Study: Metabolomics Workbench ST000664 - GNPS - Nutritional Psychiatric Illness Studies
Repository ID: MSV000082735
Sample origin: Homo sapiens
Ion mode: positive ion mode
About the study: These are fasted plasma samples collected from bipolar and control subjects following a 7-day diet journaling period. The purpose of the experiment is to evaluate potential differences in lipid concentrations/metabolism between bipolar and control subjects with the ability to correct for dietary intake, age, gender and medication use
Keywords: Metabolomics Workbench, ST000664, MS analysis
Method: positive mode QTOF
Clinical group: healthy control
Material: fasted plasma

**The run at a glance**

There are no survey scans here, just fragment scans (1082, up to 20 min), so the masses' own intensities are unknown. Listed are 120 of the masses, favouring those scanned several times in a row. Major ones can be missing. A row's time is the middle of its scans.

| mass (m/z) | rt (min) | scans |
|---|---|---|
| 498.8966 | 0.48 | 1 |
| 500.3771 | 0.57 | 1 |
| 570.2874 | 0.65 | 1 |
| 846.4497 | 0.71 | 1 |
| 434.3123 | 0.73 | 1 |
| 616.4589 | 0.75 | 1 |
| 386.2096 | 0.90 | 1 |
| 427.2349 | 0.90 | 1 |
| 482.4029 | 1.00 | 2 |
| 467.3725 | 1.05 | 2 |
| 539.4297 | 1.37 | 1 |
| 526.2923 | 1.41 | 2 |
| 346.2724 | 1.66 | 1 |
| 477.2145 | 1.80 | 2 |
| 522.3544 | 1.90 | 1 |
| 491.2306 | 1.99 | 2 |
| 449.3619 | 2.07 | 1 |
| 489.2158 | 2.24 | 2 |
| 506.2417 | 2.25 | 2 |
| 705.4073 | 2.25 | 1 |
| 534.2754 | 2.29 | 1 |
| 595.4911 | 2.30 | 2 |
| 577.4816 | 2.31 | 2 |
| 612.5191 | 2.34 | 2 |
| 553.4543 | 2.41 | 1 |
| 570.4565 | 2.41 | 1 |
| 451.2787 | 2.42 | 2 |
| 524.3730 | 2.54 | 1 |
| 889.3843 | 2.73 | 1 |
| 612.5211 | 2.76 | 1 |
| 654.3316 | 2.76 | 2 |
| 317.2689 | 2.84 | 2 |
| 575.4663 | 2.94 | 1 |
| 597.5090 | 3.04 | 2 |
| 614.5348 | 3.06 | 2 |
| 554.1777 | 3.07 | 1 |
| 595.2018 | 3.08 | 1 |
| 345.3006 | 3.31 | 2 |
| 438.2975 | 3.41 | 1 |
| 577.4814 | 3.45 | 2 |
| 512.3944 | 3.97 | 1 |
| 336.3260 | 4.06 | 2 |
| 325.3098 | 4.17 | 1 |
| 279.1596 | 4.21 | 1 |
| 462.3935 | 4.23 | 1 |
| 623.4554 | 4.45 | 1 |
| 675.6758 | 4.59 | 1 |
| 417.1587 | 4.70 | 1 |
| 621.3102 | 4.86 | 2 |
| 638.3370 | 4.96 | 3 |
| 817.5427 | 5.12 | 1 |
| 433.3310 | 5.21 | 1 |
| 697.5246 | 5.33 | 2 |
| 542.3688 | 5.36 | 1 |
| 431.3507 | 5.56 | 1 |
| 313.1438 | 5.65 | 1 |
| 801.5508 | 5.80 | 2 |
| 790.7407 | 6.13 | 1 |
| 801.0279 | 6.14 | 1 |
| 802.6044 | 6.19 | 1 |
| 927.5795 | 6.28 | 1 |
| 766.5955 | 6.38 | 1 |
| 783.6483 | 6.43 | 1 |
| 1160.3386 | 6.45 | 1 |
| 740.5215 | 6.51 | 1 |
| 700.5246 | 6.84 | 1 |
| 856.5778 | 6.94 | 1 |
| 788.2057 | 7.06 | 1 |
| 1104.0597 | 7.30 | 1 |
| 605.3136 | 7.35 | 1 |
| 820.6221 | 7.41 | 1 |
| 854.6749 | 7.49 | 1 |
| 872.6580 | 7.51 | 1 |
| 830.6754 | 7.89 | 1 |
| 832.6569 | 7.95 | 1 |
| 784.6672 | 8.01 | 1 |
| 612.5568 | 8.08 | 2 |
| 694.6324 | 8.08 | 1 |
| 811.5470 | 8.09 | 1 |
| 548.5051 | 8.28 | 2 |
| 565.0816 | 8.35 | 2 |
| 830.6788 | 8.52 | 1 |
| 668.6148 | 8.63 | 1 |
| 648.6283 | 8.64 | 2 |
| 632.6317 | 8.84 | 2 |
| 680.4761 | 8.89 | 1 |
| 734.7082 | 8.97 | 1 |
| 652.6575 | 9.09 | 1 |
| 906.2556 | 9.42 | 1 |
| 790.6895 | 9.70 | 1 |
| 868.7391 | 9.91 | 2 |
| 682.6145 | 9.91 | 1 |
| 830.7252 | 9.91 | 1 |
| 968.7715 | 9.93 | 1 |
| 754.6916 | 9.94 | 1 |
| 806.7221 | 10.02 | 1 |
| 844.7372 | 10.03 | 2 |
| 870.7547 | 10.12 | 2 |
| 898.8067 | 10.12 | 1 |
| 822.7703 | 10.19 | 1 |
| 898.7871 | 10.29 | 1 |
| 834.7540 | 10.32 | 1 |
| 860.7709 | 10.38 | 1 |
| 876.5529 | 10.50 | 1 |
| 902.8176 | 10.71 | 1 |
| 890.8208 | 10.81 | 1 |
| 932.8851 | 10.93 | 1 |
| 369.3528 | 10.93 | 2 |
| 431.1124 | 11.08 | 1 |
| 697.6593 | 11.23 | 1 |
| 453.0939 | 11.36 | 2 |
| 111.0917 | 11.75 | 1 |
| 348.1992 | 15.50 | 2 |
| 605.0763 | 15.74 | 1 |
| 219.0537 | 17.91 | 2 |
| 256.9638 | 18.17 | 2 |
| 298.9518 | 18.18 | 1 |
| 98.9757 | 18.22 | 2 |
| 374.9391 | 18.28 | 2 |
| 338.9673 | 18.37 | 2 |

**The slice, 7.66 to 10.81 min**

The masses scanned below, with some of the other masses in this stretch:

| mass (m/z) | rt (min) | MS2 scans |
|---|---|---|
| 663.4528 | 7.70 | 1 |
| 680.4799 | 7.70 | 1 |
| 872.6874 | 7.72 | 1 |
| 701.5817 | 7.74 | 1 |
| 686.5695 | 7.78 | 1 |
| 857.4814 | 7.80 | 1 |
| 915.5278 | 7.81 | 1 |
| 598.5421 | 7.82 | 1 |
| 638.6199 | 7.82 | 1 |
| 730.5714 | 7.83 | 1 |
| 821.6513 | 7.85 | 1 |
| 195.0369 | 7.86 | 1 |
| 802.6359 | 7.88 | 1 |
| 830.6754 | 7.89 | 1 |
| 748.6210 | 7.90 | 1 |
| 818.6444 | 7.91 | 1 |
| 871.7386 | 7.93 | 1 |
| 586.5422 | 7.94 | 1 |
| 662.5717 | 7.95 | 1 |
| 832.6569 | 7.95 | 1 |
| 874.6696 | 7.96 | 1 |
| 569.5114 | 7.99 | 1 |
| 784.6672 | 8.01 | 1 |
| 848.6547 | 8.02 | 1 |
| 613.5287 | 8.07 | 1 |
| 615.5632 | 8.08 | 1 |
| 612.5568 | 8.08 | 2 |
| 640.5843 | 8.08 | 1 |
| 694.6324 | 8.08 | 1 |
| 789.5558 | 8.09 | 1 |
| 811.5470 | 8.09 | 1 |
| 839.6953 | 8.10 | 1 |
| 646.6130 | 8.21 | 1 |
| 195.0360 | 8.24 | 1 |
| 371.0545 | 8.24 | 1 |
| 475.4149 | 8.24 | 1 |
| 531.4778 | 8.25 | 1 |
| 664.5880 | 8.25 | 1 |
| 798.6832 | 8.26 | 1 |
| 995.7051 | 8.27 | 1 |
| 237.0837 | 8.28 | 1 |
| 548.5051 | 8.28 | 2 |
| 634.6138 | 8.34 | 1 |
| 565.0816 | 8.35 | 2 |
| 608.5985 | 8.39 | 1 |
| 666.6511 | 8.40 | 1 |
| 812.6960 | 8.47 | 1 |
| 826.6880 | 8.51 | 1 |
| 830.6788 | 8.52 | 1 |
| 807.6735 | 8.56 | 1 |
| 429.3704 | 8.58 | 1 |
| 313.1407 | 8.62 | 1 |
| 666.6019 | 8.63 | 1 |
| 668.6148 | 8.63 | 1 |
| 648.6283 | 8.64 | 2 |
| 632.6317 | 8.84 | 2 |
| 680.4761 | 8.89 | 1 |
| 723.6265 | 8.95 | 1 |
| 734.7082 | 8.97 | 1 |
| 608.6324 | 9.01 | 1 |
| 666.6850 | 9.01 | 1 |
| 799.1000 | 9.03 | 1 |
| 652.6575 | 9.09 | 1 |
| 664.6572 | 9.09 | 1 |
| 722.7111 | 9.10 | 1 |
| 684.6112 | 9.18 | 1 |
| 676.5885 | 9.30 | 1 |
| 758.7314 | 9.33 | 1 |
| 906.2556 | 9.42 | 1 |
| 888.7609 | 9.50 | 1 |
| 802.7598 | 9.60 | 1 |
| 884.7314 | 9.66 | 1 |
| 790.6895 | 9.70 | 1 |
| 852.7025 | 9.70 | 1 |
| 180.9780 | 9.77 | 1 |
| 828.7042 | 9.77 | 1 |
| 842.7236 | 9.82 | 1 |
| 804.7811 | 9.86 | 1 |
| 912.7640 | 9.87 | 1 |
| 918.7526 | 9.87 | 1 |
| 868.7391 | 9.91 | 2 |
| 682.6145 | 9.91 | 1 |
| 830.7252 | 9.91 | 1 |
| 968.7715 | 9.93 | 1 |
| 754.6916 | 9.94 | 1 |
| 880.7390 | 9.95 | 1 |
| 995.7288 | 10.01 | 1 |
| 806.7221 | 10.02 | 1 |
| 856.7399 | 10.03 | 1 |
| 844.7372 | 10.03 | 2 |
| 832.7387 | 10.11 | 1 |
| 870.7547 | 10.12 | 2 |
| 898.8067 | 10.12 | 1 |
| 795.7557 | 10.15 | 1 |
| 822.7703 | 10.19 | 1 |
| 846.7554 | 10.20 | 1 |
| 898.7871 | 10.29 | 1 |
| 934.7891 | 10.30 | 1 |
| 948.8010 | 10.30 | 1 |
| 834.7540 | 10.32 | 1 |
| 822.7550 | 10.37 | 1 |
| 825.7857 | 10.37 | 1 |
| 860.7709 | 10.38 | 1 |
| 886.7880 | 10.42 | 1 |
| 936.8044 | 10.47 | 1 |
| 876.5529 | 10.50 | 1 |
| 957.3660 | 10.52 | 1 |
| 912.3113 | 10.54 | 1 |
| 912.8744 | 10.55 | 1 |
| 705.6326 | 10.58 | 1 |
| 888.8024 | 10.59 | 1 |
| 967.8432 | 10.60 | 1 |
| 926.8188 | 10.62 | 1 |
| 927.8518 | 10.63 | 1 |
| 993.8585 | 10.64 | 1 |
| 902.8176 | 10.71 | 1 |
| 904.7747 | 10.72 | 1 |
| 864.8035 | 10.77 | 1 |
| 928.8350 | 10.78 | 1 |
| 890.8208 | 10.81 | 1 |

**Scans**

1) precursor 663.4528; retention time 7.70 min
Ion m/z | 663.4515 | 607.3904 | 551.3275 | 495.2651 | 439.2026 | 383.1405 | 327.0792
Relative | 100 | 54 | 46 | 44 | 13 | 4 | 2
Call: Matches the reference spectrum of Tris(2,4-di-tert-butylphenyl)phosphate. Formula C42H63O4P, ion [M+H]+, structure CC(C)(C)c1ccc(OP(=O)(Oc2ccc(C(C)(C)C)cc2C(C)(C)C)Oc2ccc(C(C)(C)C)cc2C(C)(C)C)c(C(C)(C)C)c1.
Peak assignments:
383.1405 = C22H24O4P+
439.2026 = C26H32O4P+
495.2651 = C30H40O4P+
551.3275 = C34H48O4P+
607.3904 = C38H56O4P+ (loss of C4H8)
663.4515 = precursor

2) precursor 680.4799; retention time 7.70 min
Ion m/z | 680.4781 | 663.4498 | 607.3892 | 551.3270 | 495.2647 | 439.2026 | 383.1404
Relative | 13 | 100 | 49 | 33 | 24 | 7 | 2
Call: Elutes with scan 1, and together they fit one molecule, C42H63O4P, as [M+H]+ there and [M+NH4]+ here. The ion is then C42H67NO4P+.
Peak assignments:
439.2026 = C26H32O4P+
495.2647 = C30H40O4P+
551.3270 = C34H48O4P+
607.3892 = C38H56O4P+ (loss of C4H11N)
680.4781 = precursor

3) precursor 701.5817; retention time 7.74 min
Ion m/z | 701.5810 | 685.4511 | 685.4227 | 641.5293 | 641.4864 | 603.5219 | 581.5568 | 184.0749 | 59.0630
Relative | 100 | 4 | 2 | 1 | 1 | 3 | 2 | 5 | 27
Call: Best ion formula, uncertain: C43H77N2O5+. This ion alone may not settle the call.

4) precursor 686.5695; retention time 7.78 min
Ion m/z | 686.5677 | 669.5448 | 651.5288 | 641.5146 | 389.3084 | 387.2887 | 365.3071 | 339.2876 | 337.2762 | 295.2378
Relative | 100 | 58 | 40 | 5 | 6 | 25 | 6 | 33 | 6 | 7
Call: Likely formula C43H72O5 ([M+NH4]+, ion C43H76NO5+). (p = 0.97). Likely class: Glycerolipids.
Peak assignments:
337.2762 = C21H37O3+
339.2876 = C21H39O3+
365.3071 = C23H41O3+
387.2887 = C25H39O3+
389.3084 = C25H41O3+
641.5146 = C41H69O5+ (loss of C2H7N)
669.5448 = C43H73O5+ (loss of NH3)
686.5677 = precursor

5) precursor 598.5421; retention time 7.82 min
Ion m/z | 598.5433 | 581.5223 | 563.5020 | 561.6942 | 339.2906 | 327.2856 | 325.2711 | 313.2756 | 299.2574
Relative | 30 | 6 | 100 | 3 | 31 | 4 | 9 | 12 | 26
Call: Fragments are those of a diacylglycerol. Mass fits DG 33:1, C36H68O5, as [M+NH4]+.
Peak assignments:
299.2574 = C18H35O3+
313.2756 = C19H37O3+
339.2906 = C21H39O3+
563.5020 = C36H67O4+ (loss of H2O + NH3)
598.5433 = precursor

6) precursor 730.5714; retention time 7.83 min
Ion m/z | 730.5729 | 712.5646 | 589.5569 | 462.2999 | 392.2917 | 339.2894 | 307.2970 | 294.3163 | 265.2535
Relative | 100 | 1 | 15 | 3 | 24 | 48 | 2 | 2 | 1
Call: A weak lead: PE O-36:2, C41H80NO7P, [M+H]+. (p = 0.55).
Peak assignments:
339.2894 = C21H39O3+
392.2917 = C20H43NO4P+
462.2999 = C23H45NO6P+
589.5569 = C39H73O3+
730.5729 = precursor

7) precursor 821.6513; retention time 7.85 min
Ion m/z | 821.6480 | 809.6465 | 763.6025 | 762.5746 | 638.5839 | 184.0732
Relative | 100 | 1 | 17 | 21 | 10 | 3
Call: Probably SM 41:2;O2, C46H91N2O6P, as [M+Na]+. (p = 0.90).
Peak assignments:
762.5746 = C43H82NNaO6P+ (loss of C3H9N)
763.6025 = C44H85NaO6P+ (loss of C2H6N2)
821.6480 = precursor

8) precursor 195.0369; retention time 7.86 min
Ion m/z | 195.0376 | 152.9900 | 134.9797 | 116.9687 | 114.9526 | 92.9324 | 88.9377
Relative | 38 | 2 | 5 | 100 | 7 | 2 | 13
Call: Likely inorganic or metal-containing ion. (p = 0.80)

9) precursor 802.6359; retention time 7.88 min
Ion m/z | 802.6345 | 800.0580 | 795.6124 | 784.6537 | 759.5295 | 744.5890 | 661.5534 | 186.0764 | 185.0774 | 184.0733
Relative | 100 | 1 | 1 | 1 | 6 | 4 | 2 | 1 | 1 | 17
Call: Lipid: PC 37:1 (C45H88NO8P, [M+H]+).
Peak assignments:
184.0733 = C5H15NO4P+
661.5534 = C38H78O6P+
744.5890 = C42H83NO7P+ (loss of C3H6O)
802.6345 = precursor

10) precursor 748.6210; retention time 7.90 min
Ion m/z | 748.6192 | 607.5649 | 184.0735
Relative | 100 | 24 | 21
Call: Probably PC O-34:0, C42H86NO7P, as [M+H]+. A better scan would help confirm this. (p = 0.79).
Peak assignments:
184.0735 = C5H15NO4P+
607.5649 = C39H75O4+
748.6192 = precursor

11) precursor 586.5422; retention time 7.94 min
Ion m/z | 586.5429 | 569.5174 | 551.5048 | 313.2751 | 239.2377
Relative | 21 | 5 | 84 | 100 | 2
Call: diacylglycerol; DG 16:0_16:0; C35H68O5; [M+NH4]+.
Peak assignments:
313.2751 = C19H37O3+
551.5048 = C35H67O4+ (loss of H2O + NH3)
569.5174 = C35H69O5+ (loss of NH3)
586.5429 = precursor

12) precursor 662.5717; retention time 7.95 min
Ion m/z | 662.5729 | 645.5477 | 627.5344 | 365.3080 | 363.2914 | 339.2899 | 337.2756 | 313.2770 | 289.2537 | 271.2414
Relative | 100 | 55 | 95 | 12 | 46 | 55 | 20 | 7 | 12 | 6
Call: Fragments are those of a diacylglycerol. Mass fits DG 38:4, C41H72O5, as [M+NH4]+.
Peak assignments:
271.2414 = C20H31+
289.2537 = C20H33O+
337.2756 = C21H37O3+
339.2899 = C21H39O3+
363.2914 = C23H39O3+
365.3080 = C23H41O3+
627.5344 = C41H71O4+ (loss of H2O + NH3)
645.5477 = C41H73O5+ (loss of NH3)
662.5729 = precursor

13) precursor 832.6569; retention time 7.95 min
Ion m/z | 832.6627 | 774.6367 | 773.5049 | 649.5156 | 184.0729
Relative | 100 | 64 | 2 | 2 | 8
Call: Probably HexCer 42:2;O2, C48H91NO8, as [M+Na]+. This ion alone may not settle the call. (p = 0.77)

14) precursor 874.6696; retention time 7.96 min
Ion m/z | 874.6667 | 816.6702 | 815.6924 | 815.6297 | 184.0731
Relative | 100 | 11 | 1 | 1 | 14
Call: Likely formula C52H92NO7P ([M+H]+, ion C52H93NO7P+). A better scan would help confirm this. (p = 0.75).
Peak assignments:
184.0731 = C5H15NO4P+
815.6297 = C50H88O6P+ (loss of C2H5NO)
874.6667 = precursor

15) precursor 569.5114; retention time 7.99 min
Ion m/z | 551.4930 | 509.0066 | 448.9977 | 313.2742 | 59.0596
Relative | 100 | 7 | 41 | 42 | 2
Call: Appears at about the same time as scan 11, and together they fit one molecule, C35H68O5, as [M+NH4]+ there and [M+H]+ here. The ion is then C35H69O5+.

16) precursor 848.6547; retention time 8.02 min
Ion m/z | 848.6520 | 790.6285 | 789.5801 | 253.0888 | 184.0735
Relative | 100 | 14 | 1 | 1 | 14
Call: Likely formula C50H90NO7P ([M+H]+, ion C50H91NO7P+). (p = 0.83).
Peak assignments:
184.0735 = C5H15NO4P+
789.5801 = C47H82O7P+ (loss of C3H9N)
790.6285 = C48H87O6P+•
848.6520 = precursor

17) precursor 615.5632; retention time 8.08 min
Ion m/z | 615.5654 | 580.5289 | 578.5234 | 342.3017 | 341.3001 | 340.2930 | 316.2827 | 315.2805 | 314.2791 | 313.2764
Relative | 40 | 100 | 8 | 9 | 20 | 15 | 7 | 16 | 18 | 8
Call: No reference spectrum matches. Candidate ion formulas, none certain: C36H75N2O5+ 0.45. Losses from the precursor: H2O + NH3 to 580.5289.

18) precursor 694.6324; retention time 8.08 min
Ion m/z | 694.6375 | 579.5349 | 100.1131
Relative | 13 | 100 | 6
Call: Best ion formula, uncertain: C43H84NO5+. (p = 0.70).
Peak assignments:
100.1131 = C6H14N+
579.5349 = C37H71O4+
694.6375 = precursor

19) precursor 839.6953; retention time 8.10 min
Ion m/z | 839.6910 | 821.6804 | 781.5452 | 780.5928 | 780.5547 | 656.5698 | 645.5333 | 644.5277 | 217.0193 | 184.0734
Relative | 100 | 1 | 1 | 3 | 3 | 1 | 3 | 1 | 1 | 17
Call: Fragments are those of a sphingomyelin. Mass fits SM 44:3;O2, C49H95N2O6P, as [M+H]+. Only the total of carbons and double bonds is known.
Peak assignments:
184.0734 = C5H15NO4P+
645.5333 = C36H74N2O5P+

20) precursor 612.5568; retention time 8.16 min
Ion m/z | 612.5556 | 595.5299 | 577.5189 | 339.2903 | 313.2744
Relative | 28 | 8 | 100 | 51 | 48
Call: The fragments point to diacylglycerol: DG 16:0_18:1, C37H70O5, [M+NH4]+.
Peak assignments:
313.2744 = C19H37O3+
339.2903 = C21H39O3+
577.5189 = C37H69O4+ (loss of H2O + NH3)
595.5299 = C37H71O5+ (loss of NH3)
612.5556 = precursor

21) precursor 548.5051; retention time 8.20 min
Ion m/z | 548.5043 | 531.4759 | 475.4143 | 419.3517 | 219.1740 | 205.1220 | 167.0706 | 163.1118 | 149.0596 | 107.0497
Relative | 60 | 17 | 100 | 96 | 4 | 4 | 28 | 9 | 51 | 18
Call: [M+NH4]+ of C35H62O3; probably Irganox 1076, CCCCCCCCCCCCCCCCCCOC(=O)CCc1cc(C(C)(C)C)c(O)c(C(C)(C)C)c1 or a near isomer. (p = 0.77).
Peak assignments:
107.0497 = C7H7O+
149.0596 = C9H9O2+
163.1118 = C11H15O+
167.0706 = C9H11O3+
205.1220 = C13H17O2+
219.1740 = C15H23O+
419.3517 = C27H47O3+
475.4143 = C31H55O3+ (loss of C4H11N)
531.4759 = C35H63O3+ (loss of NH3)
548.5043 = precursor

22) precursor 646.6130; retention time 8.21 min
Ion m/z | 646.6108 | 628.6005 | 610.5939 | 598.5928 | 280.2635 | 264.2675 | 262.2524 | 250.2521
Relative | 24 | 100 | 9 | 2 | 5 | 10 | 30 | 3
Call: Ion formula C42H80NO3+; adduct and structure open. (p = 0.99).
Peak assignments:
262.2524 = C18H32N+
264.2675 = C18H34N+
280.2635 = C18H34NO+
610.5939 = C42H76NO+ (loss of 2 H2O)
628.6005 = C42H78NO2+ (loss of H2O)
646.6108 = precursor

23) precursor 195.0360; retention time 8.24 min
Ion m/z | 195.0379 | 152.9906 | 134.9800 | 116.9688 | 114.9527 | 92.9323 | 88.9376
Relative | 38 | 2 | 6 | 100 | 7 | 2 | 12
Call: Likely inorganic or metal-containing ion. (p = 0.80)

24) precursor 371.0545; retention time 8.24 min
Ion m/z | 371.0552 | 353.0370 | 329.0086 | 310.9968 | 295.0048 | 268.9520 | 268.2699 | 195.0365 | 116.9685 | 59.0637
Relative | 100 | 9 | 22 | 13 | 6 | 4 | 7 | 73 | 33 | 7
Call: Likely metal adduct ion. (p = 0.78)

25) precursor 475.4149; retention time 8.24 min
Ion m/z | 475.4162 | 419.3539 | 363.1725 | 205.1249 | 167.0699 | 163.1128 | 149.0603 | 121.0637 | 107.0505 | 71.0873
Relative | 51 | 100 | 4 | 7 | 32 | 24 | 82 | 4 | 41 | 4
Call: [M+H]+ of C31H54O3; a weak lead is octadecyl 3-(3-tert-butyl-4-hydroxyphenyl)propanoate, CCCCCCCCCCCCCCCCCCOC(=O)CCc1ccc(O)c(C(C)(C)C)c1 or something close to it. (p = 0.58). Likely class: Fatty Acyls.
Peak assignments:
107.0505 = C7H7O+
149.0603 = C9H9O2+
163.1128 = C11H15O+
167.0699 = C9H11O3+
419.3539 = C27H47O3+ (loss of C4H8)
475.4162 = precursor

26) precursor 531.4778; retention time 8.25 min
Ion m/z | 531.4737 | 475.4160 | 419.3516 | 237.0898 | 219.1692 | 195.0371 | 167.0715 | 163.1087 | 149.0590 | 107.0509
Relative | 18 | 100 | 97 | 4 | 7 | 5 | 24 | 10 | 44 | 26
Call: Elutes with scan 21, and together they fit one molecule, C35H62O3, as [M+NH4]+ there and [M+H]+ here. [M+H]+ of C35H62O3; probably Irganox 1076, CCCCCCCCCCCCCCCCCCOC(=O)CCc1cc(C(C)(C)C)c(O)c(C(C)(C)C)c1 or a near isomer. (p = 0.77).
Peak assignments:
149.0590 = C9H9O2+
167.0715 = C9H11O3+
419.3516 = C27H47O3+
475.4160 = C31H55O3+ (loss of C4H8)
531.4737 = precursor

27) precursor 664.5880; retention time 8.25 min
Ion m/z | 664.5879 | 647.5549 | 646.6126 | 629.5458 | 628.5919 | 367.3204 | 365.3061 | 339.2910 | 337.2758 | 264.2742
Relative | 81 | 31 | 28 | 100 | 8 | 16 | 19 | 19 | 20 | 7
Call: Ion formula C41H78NO5+; adduct and structure open. A better scan would help confirm this.

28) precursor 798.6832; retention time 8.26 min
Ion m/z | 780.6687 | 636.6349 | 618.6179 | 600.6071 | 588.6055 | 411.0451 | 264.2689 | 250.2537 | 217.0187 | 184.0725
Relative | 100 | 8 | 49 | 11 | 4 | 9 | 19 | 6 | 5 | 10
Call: Likely formula C47H91NO8 ([M+H]+, ion C47H92NO8+). (p = 0.99).
Peak assignments:
250.2537 = C17H32N+
264.2689 = C18H34N+
600.6071 = C41H78NO+
618.6179 = C41H80NO2+
636.6349 = C41H82NO3+
780.6687 = C47H90NO7+ (loss of H2O)

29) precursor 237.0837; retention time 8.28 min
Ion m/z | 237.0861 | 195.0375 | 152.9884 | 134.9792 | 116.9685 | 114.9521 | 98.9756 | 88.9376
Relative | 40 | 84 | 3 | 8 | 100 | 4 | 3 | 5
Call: Likely inorganic or metal-containing ion. (p = 0.93)

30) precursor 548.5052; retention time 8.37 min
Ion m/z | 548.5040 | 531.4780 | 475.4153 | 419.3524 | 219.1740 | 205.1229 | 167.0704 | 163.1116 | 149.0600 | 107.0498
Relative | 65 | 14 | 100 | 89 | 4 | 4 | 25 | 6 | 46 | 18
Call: Ion formula C35H66NO3+; adduct and structure open. (p = 1.00).
Peak assignments:
107.0498 = C7H7O+
149.0600 = C9H9O2+
163.1116 = C11H15O+
167.0704 = C9H11O3+
419.3524 = C27H47O3+
475.4153 = C31H55O3+ (loss of C4H11N)
531.4780 = C35H63O3+ (loss of NH3)
548.5040 = precursor

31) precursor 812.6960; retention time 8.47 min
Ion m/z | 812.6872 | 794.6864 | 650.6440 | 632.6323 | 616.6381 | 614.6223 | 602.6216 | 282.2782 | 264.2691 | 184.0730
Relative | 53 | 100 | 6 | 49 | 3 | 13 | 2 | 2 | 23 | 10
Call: C48H93NO8, [M+H]+: HexCer 18:1;O2/24:0 or an isomer (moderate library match).
Peak assignments:
264.2691 = C18H34N+
282.2782 = C18H36NO+
602.6216 = C41H80NO+
614.6223 = C42H80NO+
616.6381 = C42H82NO+
632.6323 = C42H82NO2+
794.6864 = C48H92NO7+ (loss of H2O)

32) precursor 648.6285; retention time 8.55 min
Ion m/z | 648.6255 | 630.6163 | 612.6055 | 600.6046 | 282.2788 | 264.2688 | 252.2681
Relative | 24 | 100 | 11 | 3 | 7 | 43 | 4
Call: ceramide; Cer 18:1;O2/24:1; C42H81NO3; [M+H]+.
Peak assignments:
264.2688 = C18H34N+
282.2788 = C18H36NO+
612.6055 = C42H78NO+ (loss of 2 H2O)
630.6163 = C42H80NO2+ (loss of H2O)
648.6255 = precursor

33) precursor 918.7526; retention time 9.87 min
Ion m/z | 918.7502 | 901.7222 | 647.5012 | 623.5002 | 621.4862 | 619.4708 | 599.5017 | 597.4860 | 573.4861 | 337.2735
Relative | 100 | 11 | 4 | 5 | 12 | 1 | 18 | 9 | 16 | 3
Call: Ion formula C59H100NO6+; adduct and structure open. (p = 0.99).
Peak assignments:
337.2735 = C21H37O3+
573.4861 = C37H65O4+
597.4860 = C39H65O4+
599.5017 = C39H67O4+
619.4708 = C41H63O4+
621.4862 = C41H65O4+
623.5002 = C41H67O4+
647.5012 = C43H67O4+
918.7502 = precursor

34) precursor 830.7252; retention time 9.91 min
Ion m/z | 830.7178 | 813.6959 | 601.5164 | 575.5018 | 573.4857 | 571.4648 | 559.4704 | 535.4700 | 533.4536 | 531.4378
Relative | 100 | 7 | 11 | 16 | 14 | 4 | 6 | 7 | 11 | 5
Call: Formula only (level 4): ion C52H96NO6+; adduct uncertain.
Peak assignments:
533.4536 = C34H61O4+
535.4700 = C34H63O4+
559.4704 = C36H63O4+
571.4648 = C36H61NO4+•
573.4857 = C37H65O4+
575.5018 = C37H67O4+
601.5164 = C39H69O4+
813.6959 = C52H93O6+ (loss of NH3)
830.7178 = precursor

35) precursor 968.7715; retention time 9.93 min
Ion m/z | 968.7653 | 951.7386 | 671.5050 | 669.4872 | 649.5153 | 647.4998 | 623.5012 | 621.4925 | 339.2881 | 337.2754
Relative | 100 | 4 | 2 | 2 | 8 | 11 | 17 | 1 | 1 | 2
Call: Lipid: TG 60:12 (C63H98O6, [M+NH4]+). Sum composition; the individual chains are not resolved.
Peak assignments:
337.2754 = C21H37O3+
339.2881 = C21H39O3+
623.5012 = C41H67O4+
647.4998 = C43H67O4+
669.4872 = C45H65O4+
671.5050 = C45H67O4+
951.7386 = C63H99O6+ (loss of NH3)
968.7653 = precursor

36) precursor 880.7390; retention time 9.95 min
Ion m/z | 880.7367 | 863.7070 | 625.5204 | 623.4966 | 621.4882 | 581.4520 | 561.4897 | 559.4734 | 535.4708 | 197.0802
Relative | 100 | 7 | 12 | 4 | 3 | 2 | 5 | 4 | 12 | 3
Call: Ion formula C56H98NO6+; adduct and structure open. (p = 0.97). Likely class: Glycerolipids.
Peak assignments:
197.0802 = C10H13O4+
535.4708 = C34H63O4+
559.4734 = C36H63O4+
561.4897 = C36H65O4+
621.4882 = C41H65O4+
623.4966 = C40H65NO4+•
625.5204 = C41H69O4+
880.7367 = precursor

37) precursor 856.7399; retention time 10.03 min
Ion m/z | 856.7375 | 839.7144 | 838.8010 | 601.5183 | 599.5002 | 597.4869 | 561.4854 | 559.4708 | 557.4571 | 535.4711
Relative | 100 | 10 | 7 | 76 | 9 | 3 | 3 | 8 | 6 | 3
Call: Ion C54H98NO6+; neutral C54H94O6, RDBE 8; structure open.
Peak assignments:
535.4711 = C34H63O4+
557.4571 = C36H61O4+
559.4708 = C36H63O4+
561.4854 = C36H65O4+
599.5002 = C39H67O4+
601.5183 = C39H69O4+
839.7144 = C54H95O6+ (loss of NH3)
856.7375 = precursor

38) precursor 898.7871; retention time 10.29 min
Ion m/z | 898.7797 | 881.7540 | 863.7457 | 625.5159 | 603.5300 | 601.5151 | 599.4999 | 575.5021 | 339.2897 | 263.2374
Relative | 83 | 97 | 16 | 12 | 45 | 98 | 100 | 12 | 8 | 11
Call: Formula only (level 4): ion C57H104NO6+; adduct uncertain.
Peak assignments:
263.2374 = C18H31O+
339.2897 = C21H39O3+
575.5021 = C37H67O4+
625.5159 = C41H69O4+
863.7457 = C57H99O5+ (loss of H2O + NH3)
898.7797 = precursor

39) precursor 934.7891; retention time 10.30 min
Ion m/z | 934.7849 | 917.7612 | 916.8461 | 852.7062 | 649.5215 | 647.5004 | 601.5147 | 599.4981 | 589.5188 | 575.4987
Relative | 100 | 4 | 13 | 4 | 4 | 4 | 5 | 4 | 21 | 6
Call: [M+NH4]+ of TG 57:8, C60H100O6 (rule-based lipid annotation). Only the total of carbons and double bonds is known.
Peak assignments:
589.5188 = C38H69O4+
647.5004 = C43H67O4+
649.5215 = C43H69O4+
852.7062 = C54H94NO6+ (loss of C6H10)
917.7612 = C60H101O6+ (loss of NH3)
934.7849 = precursor

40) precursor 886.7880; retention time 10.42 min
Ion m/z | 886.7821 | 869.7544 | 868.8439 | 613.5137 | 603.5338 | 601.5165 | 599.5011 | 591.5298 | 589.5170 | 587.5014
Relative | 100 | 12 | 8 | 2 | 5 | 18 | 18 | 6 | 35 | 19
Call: Ion formula C56H104NO6+; adduct and structure open. (p = 1.00).
Peak assignments:
587.5014 = C38H67O4+
589.5170 = C38H69O4+
599.5011 = C39H67O4+
601.5165 = C39H69O4+
603.5338 = C39H71O4+
886.7821 = precursor

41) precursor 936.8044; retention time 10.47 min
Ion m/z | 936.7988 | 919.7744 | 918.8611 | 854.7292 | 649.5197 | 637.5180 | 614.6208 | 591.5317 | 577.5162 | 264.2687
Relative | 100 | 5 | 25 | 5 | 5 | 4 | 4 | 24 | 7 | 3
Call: Level 3: TG 57:7 | C60H102O6 | [M+NH4]+.
Peak assignments:
264.2687 = C18H34N+
577.5162 = C37H69O4+
591.5317 = C38H71O4+
614.6208 = C42H80NO+
637.5180 = C42H69O4+
649.5197 = C43H69O4+
854.7292 = C54H96NO6+ (loss of C6H10)
919.7744 = C60H103O6+ (loss of NH3)
936.7988 = precursor

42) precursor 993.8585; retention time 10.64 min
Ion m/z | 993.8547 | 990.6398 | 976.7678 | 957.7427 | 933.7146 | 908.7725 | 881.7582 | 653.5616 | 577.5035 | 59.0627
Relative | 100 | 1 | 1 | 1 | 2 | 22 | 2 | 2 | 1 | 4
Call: Ion formula C63H113N2O6+; adduct and structure open. This ion alone may not settle the call. (p = 0.98).
Peak assignments:
577.5035 = C40H65O2+
653.5616 = C42H73N2O3+
881.7582 = C57H101O6+
908.7725 = C58H102NO6+ (loss of C5H11N)
993.8547 = precursor

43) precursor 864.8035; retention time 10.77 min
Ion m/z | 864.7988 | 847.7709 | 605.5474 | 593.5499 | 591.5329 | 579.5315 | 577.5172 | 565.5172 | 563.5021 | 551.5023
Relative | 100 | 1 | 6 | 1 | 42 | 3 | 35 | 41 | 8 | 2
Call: [M+NH4]+ of TG 51:1, C54H102O6 (rule-based lipid annotation).
Peak assignments:
551.5023 = C35H67O4+
563.5021 = C36H67O4+
565.5172 = C36H69O4+
577.5172 = C37H69O4+
579.5315 = C37H71O4+
591.5329 = C38H71O4+
605.5474 = C39H73O4+
864.7988 = precursor

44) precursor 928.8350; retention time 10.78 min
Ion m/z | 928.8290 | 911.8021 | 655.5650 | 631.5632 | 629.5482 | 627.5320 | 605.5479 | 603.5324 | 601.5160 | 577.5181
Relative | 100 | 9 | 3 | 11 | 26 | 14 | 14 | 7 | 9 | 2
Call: [M+NH4]+ of TG 56:4, C59H106O6 (rule-based lipid annotation).
Peak assignments:
577.5181 = C37H69O4+
601.5160 = C39H69O4+
603.5324 = C39H71O4+
605.5479 = C39H73O4+
627.5320 = C41H71O4+
629.5482 = C41H73O4+
631.5632 = C41H75O4+
655.5650 = C43H75O4+
911.8021 = C59H107O6+ (loss of NH3)
928.8290 = precursor

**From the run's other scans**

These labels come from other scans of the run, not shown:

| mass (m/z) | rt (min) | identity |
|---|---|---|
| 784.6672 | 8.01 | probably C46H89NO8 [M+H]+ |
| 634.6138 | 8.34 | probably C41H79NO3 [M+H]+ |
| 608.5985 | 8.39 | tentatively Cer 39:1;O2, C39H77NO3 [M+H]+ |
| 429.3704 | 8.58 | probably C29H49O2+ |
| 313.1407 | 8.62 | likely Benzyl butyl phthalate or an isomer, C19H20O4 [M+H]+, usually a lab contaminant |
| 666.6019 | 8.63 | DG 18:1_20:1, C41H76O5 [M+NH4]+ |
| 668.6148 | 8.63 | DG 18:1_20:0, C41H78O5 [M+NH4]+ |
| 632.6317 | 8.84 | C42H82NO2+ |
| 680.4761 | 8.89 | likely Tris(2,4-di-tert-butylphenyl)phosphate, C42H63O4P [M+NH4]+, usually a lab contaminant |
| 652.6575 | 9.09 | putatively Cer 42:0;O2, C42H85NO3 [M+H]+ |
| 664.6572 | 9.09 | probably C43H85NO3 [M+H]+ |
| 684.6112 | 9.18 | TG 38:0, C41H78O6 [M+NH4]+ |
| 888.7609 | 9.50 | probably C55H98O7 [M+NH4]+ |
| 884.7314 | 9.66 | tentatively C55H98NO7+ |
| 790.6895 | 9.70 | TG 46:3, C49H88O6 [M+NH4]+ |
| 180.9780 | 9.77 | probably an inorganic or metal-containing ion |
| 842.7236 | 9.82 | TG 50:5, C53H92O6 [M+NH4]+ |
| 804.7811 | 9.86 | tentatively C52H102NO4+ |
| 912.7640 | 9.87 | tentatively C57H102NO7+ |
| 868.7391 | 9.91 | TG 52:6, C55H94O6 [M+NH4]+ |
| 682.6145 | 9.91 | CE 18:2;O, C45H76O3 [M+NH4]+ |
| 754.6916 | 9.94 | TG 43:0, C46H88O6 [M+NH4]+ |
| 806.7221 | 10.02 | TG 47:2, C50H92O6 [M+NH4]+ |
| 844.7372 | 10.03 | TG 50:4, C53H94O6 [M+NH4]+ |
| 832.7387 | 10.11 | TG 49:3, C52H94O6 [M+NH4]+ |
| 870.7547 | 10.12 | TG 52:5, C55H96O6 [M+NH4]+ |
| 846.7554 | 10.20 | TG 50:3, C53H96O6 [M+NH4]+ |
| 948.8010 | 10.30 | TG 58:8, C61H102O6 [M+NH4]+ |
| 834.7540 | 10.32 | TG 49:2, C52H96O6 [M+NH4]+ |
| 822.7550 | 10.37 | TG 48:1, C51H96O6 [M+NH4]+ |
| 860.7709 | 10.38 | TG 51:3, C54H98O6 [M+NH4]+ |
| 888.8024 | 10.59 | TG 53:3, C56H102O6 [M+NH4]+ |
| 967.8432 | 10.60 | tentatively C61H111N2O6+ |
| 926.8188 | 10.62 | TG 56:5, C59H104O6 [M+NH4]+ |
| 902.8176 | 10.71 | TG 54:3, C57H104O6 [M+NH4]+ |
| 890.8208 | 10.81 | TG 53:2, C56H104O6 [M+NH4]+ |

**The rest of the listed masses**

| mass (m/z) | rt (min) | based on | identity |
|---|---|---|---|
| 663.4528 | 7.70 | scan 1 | putatively Tris(2,4-di-tert-butylphenyl)phosphate, C42H63O4P [M+H]+, usually a lab contaminant |
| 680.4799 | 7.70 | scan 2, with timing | probably [M+NH4]+ of the molecule that gives 663.4528 (putatively Tris(2,4-di-tert-butylphenyl)phosphate), usually a lab contaminant |
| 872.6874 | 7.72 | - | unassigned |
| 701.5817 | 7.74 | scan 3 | tentatively C43H77N2O5+ |
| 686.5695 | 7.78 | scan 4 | probably C43H72O5 [M+NH4]+ |
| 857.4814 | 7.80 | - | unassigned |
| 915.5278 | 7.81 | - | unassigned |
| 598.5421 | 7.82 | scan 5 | DG 33:1, C36H68O5 [M+NH4]+ |
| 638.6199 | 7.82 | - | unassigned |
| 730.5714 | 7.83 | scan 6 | tentatively PE O-36:2, C41H80NO7P [M+H]+ |
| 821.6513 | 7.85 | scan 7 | likely SM 41:2;O2, C46H91N2O6P [M+Na]+ |
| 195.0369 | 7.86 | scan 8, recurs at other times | probably an inorganic or metal-containing ion (perhaps background, or a peak's tail) |
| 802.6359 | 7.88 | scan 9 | PC 37:1, C45H88NO8P [M+H]+ |
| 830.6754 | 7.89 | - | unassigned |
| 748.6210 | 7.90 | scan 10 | likely PC O-34:0, C42H86NO7P [M+H]+ |
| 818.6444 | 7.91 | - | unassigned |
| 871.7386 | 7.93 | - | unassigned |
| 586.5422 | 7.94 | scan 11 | DG 16:0_16:0, C35H68O5 [M+NH4]+ |
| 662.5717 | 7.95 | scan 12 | DG 38:4, C41H72O5 [M+NH4]+ |
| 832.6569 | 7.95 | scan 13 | likely HexCer 42:2;O2, C48H91NO8 [M+Na]+ |
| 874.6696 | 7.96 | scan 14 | probably C52H92NO7P [M+H]+ |
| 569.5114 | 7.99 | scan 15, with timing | probably [M+H]+ of the molecule that gives 586.5422 (DG 16:0_16:0) |
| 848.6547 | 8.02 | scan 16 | probably C50H90NO7P [M+H]+ |
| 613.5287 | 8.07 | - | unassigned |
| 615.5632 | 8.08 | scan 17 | unassigned |
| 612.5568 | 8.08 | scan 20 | DG 16:0_18:1, C37H70O5 [M+NH4]+ |
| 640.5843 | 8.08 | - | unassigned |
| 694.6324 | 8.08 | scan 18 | tentatively C43H84NO5+ |
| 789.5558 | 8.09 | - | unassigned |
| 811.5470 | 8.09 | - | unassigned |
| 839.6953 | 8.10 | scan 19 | SM 44:3;O2, C49H95N2O6P [M+H]+ |
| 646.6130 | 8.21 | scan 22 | C42H80NO3+ |
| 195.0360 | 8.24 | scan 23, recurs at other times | probably an inorganic or metal-containing ion (perhaps background, or a peak's tail) |
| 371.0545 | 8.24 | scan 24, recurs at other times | probably a metal adduct ion (perhaps background, or a peak's tail) |
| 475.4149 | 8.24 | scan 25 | tentatively octadecyl 3-(3-tert-butyl-4-hydroxyphenyl)propanoate or an isomer, C31H54O3 [M+H]+, usually a lab contaminant |
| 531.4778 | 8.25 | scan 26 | likely Irganox 1076 or an isomer, C35H62O3 [M+H]+, usually a lab contaminant |
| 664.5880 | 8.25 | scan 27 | probably C41H78NO5+ |
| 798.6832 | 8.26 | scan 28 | probably C47H91NO8 [M+H]+ |
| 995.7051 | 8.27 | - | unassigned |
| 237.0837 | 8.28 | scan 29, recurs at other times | probably an inorganic or metal-containing ion (perhaps background, or a peak's tail) |
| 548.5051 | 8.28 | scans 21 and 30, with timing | probably [M+NH4]+ of the molecule that gives 531.4778 (likely Irganox 1076 or an isomer), usually a lab contaminant |
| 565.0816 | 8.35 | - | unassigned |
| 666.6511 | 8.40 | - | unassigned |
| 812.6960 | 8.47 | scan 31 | tentatively HexCer 18:1;O2/24:0 or an isomer, C48H93NO8 [M+H]+ |
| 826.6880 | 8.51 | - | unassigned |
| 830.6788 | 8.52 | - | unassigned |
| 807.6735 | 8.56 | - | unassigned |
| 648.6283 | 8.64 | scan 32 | Cer 18:1;O2/24:1, C42H81NO3 [M+H]+ |
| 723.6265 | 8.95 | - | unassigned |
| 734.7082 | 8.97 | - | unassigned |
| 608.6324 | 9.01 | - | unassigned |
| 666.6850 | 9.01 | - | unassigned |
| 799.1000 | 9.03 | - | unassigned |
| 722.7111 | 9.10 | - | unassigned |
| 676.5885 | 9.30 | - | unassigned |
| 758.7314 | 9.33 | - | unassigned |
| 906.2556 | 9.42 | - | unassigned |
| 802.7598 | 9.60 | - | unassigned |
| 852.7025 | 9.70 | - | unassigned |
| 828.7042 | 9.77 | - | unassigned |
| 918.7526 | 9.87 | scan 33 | C59H100NO6+ |
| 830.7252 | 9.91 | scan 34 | C52H96NO6+ |
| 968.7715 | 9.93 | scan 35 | TG 60:12, C63H98O6 [M+NH4]+ |
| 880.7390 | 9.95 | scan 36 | C56H98NO6+ |
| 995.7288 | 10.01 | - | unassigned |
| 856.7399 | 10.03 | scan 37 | C54H98NO6+ |
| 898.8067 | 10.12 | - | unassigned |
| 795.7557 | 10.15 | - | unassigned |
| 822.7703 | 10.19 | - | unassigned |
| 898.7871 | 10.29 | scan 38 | C57H104NO6+ |
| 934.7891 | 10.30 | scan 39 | TG 57:8, C60H100O6 [M+NH4]+ |
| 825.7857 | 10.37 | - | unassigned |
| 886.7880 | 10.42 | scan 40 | C56H104NO6+ |
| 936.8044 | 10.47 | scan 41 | TG 57:7, C60H102O6 [M+NH4]+ |
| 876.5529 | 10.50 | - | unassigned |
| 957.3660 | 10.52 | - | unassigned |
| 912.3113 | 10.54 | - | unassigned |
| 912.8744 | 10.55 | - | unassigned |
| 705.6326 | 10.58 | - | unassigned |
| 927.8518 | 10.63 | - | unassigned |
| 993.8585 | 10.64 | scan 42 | probably C63H113N2O6+ |
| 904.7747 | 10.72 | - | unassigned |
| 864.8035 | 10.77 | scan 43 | TG 51:1, C54H102O6 [M+NH4]+ |
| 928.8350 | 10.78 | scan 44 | TG 56:4, C59H106O6 [M+NH4]+ |

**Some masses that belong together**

- At 7.70 min, 2 masses probably come from one molecule, putatively Tris(2,4-di-tert-butylphenyl)phosphate (C42H63O4P), usually a lab contaminant: 663.4528 [M+H]+ and 680.4799 [M+NH4]+.
- At 7.94 min, 2 masses probably come from one molecule, DG 16:0_16:0 (C35H68O5): 586.5422 [M+NH4]+ and 569.5114 [M+H]+.
- At 8.25 min, 2 masses probably come from one molecule, likely Irganox 1076 or an isomer (C35H62O3), usually a lab contaminant: 531.4778 [M+H]+ and 548.5051 [M+NH4]+.